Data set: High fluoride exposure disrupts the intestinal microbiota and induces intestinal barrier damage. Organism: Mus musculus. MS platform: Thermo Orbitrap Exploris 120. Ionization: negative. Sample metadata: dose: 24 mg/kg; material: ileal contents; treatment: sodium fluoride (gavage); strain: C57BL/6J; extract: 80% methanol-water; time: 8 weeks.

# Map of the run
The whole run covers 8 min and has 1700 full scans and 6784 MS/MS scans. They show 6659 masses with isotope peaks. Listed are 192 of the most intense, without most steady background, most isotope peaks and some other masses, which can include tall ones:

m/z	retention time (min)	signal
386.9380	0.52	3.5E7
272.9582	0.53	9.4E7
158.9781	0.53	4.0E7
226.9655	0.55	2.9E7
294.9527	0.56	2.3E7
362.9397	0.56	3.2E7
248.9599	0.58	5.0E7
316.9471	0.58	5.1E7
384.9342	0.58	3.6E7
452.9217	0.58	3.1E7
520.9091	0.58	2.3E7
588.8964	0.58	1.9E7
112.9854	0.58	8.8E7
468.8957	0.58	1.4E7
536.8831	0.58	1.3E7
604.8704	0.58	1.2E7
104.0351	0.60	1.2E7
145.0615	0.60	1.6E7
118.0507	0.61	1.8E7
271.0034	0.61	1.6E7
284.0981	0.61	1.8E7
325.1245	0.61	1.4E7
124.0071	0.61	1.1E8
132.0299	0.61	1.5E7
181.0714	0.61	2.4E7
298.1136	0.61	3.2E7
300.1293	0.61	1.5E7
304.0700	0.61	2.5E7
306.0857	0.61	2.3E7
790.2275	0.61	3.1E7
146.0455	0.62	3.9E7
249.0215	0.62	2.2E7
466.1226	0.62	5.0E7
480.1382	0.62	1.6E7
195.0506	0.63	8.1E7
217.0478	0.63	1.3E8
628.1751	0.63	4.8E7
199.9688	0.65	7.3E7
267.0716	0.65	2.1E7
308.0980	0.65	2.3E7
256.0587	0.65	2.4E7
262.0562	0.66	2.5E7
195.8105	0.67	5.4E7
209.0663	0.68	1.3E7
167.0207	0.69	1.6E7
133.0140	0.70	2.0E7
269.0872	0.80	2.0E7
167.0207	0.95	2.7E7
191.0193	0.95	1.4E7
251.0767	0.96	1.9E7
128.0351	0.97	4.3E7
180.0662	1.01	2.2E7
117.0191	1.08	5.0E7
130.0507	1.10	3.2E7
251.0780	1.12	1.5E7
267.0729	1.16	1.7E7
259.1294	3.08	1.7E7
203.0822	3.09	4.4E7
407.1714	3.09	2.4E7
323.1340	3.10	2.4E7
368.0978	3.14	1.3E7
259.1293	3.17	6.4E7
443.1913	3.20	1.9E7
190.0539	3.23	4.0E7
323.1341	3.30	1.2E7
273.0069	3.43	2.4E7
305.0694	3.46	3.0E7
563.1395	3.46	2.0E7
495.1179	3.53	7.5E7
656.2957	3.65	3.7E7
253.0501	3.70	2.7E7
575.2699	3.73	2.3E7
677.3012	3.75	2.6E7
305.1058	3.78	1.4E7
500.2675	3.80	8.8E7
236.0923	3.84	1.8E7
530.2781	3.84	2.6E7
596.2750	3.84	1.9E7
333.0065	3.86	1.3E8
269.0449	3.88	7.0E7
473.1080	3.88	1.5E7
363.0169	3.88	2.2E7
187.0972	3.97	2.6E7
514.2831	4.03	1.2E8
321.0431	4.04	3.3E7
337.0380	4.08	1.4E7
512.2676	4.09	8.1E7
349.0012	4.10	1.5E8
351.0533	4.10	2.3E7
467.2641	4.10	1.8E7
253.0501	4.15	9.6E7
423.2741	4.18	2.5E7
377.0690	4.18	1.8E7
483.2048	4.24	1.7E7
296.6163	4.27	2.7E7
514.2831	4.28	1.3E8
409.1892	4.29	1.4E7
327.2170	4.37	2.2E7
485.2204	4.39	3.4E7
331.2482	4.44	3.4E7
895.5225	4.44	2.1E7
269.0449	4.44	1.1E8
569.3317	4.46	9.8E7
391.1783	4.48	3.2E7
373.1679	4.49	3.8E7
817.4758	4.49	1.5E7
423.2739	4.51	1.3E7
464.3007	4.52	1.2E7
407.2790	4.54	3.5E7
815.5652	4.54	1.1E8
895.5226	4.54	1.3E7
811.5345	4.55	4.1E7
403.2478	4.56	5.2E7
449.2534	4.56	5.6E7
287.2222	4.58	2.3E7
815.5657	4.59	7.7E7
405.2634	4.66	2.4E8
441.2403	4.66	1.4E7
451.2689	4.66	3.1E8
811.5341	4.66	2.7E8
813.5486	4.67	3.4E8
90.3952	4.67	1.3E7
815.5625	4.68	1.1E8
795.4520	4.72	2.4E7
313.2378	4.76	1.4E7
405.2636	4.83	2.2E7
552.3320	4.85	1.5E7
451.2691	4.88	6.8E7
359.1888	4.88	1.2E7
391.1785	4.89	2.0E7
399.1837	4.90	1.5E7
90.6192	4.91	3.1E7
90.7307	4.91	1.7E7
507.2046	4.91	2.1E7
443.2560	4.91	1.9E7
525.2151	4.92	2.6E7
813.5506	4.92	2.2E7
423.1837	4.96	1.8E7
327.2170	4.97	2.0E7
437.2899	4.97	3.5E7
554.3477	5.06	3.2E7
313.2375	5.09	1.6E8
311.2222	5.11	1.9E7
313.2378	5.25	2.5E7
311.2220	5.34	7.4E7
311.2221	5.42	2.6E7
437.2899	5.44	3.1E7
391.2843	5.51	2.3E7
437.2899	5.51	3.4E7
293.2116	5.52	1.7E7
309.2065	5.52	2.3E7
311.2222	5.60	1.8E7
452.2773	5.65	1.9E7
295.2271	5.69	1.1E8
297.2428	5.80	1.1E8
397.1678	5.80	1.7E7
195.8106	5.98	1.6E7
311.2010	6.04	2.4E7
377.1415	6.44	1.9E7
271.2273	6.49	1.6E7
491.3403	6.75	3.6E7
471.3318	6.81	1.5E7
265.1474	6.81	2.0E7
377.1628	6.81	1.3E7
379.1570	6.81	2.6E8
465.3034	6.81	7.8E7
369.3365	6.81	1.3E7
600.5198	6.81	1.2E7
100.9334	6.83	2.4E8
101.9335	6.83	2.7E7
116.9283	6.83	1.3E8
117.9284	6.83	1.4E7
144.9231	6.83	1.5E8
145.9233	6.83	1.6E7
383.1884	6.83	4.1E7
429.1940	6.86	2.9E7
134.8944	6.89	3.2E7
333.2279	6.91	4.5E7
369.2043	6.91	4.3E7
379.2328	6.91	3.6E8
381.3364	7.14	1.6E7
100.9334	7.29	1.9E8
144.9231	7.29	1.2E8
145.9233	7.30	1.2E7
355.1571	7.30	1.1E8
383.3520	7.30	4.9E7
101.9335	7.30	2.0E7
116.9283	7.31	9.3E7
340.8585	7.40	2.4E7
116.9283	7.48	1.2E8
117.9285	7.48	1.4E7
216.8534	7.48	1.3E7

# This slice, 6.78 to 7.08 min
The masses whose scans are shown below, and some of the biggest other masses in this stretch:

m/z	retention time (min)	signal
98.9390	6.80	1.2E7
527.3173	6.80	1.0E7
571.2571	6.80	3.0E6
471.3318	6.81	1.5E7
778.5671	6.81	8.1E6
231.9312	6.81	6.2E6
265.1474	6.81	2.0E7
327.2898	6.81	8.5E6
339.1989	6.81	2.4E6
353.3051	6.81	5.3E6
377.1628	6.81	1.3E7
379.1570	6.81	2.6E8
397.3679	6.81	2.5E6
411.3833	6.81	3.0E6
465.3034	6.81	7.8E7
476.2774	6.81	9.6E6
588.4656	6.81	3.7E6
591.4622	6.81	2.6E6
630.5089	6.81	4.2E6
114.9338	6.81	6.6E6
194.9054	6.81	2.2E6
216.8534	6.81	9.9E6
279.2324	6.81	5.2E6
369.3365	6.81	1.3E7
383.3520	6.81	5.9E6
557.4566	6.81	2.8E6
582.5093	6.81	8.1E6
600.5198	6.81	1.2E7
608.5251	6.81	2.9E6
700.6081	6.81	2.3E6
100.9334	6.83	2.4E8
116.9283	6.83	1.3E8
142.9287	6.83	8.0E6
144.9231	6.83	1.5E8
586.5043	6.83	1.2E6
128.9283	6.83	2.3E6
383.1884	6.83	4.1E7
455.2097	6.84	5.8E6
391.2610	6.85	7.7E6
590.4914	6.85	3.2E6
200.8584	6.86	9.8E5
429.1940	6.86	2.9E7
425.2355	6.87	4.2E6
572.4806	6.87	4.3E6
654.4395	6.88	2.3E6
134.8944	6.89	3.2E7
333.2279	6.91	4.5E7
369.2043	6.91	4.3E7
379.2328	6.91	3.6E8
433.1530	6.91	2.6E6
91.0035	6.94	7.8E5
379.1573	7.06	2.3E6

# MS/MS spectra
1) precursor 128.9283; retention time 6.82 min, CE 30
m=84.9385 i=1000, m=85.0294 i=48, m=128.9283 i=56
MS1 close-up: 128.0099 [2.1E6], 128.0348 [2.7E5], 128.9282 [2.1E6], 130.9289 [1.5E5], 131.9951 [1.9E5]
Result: Likely inorganic or metal-containing ion.

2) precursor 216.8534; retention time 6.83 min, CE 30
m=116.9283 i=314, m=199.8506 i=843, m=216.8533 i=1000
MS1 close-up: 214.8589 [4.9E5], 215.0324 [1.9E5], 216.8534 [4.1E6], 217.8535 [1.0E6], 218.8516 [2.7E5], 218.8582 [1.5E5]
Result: Likely inorganic or metal-containing ion.

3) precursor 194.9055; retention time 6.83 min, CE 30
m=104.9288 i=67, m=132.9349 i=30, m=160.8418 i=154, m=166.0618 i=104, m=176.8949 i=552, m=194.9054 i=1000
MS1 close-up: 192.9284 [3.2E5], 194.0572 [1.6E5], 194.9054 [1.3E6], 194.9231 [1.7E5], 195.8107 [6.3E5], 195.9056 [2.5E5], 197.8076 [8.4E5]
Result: Likely inorganic or metal-containing ion.

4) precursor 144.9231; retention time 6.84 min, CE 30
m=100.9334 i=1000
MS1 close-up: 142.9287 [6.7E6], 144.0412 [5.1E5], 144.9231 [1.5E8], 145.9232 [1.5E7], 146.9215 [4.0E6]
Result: Likely inorganic or metal-containing ion. This scan alone may not settle the call.

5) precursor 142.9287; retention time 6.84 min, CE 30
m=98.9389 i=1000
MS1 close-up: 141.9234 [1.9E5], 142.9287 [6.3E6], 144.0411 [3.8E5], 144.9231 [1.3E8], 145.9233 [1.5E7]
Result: Likely inorganic or metal-containing ion. This scan alone may not settle the call.

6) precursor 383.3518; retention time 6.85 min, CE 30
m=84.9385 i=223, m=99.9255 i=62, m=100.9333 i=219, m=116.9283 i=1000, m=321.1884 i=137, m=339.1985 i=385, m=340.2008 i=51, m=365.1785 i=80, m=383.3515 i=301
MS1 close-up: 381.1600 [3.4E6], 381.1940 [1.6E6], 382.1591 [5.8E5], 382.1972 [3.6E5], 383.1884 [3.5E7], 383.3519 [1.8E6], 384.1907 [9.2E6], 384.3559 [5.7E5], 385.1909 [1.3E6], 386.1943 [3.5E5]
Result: Ion formula probably C24H47O3-. This scan alone may not settle the call. The spectrum may be mixed.

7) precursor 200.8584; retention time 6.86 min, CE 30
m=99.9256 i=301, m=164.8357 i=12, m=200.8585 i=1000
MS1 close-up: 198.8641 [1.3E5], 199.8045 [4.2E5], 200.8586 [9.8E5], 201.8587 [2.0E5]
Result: Likely inorganic or metal-containing ion. This scan alone may not settle the call.

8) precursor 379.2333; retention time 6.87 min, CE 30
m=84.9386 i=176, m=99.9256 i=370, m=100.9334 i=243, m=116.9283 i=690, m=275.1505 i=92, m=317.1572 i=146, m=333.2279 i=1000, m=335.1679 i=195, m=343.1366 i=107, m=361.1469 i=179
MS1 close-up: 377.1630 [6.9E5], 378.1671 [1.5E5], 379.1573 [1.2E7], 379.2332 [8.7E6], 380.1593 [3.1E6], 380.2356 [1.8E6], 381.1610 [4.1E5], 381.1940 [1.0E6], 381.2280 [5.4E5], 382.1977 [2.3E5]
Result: Neutral losses: CH2O2 to 333.2279. Ion formula probably C18H35O8-. This ion alone may not settle the call. The spectrum may be mixed.

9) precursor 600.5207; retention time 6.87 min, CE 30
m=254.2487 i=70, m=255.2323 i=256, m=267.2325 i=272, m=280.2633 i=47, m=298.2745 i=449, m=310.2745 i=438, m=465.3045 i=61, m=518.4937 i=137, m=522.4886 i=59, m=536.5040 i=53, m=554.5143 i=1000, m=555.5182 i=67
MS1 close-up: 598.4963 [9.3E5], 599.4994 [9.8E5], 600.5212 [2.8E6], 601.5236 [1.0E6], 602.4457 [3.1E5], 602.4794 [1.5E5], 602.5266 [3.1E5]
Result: Ion formula C35H70NO6-; adduct and structure open. Class: Sphingolipids.

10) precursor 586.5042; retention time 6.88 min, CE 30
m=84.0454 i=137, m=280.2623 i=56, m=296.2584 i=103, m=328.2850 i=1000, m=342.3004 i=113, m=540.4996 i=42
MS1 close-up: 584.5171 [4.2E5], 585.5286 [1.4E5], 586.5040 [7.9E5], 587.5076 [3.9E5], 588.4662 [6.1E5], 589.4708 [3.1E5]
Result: Likely the lipid Cer 33:0;O3 (C33H67NO4, [M+HCOO]-).

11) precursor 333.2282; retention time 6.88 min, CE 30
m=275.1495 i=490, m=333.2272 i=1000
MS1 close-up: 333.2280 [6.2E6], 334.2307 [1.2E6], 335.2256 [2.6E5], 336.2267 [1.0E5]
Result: Appears at about the same time as scan 8, and the two masses fit one molecule, C17H34O6, as [M+HCOO]- there and [M-H]- here. So this ion is probably C17H33O6-.

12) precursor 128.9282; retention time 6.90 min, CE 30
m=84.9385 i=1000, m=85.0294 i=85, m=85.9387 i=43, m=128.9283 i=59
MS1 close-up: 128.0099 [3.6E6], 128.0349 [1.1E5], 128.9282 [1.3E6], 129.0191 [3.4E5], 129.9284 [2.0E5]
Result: Likely inorganic or metal-containing ion.

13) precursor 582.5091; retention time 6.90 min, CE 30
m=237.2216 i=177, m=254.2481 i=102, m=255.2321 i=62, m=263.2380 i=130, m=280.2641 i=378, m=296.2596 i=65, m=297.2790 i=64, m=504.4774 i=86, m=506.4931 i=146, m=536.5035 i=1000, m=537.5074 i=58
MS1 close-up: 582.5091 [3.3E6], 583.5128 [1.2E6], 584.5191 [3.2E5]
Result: Ion formula C35H68NO5-; adduct and structure open. Class: Sphingolipids.

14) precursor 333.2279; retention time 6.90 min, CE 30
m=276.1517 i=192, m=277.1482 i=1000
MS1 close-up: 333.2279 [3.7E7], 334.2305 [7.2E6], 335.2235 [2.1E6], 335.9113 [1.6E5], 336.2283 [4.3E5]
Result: Elutes with scan 8, and together they fit one molecule, C17H34O6, as [M+HCOO]- there and [M-H]- here. So this ion is probably C17H33O6-.

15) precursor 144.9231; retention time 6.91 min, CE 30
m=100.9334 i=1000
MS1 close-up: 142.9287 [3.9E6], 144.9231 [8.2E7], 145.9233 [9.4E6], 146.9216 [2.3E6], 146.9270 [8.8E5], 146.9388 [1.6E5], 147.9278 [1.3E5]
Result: Likely inorganic or metal-containing ion. This scan alone may not settle the call.

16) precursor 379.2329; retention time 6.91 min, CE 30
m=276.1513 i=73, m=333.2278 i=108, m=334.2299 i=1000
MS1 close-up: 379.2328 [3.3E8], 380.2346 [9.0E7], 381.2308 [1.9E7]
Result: Neutral losses: CH2O2 to 333.2278. Ion formula probably C18H35O8-. This ion alone may not settle the call. Much of the strong signal is not assigned to this ion.

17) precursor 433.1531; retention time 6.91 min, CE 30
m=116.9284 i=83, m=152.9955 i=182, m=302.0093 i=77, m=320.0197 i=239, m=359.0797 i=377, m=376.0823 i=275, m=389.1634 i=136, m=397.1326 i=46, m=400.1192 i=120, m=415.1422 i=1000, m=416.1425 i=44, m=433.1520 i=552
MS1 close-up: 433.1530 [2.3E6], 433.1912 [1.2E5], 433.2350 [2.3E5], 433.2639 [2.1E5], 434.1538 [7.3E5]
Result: Neutral losses: H2O to 415.1422, CO2 to 389.1634. Candidate ion formulas, none certain: C21H26N2O6P- 0.28; C19H29O9S- 0.26; C22H26ClN2O5- 0.21.

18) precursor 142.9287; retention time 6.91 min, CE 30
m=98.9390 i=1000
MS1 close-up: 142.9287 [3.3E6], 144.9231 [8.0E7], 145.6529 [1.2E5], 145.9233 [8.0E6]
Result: Likely inorganic or metal-containing ion. This scan alone may not settle the call.

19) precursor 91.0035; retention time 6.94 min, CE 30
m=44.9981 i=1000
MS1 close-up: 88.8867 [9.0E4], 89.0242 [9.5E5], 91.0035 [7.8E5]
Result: Neutral losses: CH2O2 to 44.9981. Ion formula C2H3O4-; adduct and structure open. This scan alone may not settle the call.

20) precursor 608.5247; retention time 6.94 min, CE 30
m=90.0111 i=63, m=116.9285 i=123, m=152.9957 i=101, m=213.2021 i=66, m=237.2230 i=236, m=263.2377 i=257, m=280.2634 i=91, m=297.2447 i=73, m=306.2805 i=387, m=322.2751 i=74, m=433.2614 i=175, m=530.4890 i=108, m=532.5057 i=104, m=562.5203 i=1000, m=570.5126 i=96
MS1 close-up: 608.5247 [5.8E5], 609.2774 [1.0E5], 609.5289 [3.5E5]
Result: Ion formula C37H70NO5-; adduct and structure open. Class: Sphingolipids.

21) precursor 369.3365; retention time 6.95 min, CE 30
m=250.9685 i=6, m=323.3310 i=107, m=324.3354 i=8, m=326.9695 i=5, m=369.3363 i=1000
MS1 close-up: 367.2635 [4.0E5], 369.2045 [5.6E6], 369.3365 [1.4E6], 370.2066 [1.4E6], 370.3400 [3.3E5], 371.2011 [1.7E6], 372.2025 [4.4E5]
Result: Ion formula C23H45O3-; adduct and structure open. Class: Fatty Acyls.

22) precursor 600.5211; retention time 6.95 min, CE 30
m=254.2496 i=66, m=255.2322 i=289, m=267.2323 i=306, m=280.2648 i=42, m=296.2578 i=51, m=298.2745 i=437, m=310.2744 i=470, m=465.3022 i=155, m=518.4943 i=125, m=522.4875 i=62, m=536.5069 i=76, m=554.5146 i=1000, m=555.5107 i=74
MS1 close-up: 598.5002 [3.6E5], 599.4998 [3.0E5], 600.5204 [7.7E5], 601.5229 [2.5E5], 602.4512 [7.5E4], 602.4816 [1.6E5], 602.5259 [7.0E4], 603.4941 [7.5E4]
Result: Ion formula C35H70NO6-; adduct and structure open. Class: Sphingolipids.

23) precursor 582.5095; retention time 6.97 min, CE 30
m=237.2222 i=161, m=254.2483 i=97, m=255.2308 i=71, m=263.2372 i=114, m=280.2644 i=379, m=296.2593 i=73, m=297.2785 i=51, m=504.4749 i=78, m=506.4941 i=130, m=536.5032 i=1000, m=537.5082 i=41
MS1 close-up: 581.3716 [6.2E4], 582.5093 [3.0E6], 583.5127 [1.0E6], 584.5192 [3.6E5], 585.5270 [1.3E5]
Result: Ion formula C35H68NO5-; adduct and structure open. Class: Sphingolipids.

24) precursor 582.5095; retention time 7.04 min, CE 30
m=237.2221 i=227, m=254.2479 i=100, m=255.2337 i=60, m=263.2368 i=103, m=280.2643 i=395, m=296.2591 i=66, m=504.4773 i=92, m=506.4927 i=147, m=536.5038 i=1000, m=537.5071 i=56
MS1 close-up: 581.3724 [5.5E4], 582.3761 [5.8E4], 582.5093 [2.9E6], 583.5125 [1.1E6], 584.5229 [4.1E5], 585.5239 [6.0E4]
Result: Ion formula C35H68NO5-; adduct and structure open. Class: Sphingolipids.

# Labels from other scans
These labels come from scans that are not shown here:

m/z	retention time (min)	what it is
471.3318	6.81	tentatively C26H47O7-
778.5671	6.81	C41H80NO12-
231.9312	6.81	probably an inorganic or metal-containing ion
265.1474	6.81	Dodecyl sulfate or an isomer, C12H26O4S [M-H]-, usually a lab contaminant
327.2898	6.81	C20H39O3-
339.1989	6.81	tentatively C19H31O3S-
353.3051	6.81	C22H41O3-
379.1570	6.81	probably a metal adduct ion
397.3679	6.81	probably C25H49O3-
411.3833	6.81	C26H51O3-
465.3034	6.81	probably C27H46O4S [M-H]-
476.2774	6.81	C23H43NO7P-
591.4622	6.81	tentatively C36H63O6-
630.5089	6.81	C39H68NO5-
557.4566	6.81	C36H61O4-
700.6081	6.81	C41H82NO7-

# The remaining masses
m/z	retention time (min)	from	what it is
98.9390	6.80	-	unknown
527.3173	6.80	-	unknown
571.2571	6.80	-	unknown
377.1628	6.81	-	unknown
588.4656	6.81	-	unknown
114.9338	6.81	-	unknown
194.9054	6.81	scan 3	probably an inorganic or metal-containing ion
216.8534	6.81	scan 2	probably an inorganic or metal-containing ion
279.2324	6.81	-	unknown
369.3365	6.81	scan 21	C23H45O3-
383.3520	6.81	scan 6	tentatively C24H47O3- (the spectrum may be mixed)
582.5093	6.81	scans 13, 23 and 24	C35H68NO5-
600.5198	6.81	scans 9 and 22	C35H70NO6-
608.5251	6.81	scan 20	C37H70NO5-
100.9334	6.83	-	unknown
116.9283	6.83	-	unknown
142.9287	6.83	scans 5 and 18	probably an inorganic or metal-containing ion
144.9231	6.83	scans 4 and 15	probably an inorganic or metal-containing ion
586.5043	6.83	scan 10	likely Cer 33:0;O3, C33H67NO4 [M+HCOO]-
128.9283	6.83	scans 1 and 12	probably an inorganic or metal-containing ion
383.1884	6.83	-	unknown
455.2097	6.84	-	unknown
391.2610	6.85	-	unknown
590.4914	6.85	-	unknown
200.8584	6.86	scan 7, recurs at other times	probably an inorganic or metal-containing ion (perhaps background, or a peak's tail)
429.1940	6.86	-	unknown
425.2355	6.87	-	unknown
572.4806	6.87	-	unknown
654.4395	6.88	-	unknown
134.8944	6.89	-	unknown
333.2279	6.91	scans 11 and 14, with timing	probably [M-H]- of the molecule that gives 379.2328 (tentatively C17H34O6)
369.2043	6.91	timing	probably [M+Cl]- of the molecule that gives 379.2328 (tentatively C17H34O6)
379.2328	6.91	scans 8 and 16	tentatively C18H35O8- (the spectrum may be mixed), which with 333.2279 and 369.2043 fits [M+HCOO]- of C17H34O6
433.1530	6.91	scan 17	unknown
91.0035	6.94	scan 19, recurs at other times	probably C2H3O4- (perhaps background, or a peak's tail)
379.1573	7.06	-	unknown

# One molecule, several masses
- At 6.91 min, 3 masses probably come from one molecule, C17H34O6: 379.2328 [M+HCOO]-, 333.2279 [M-H]- and 369.2043 [M+Cl]-.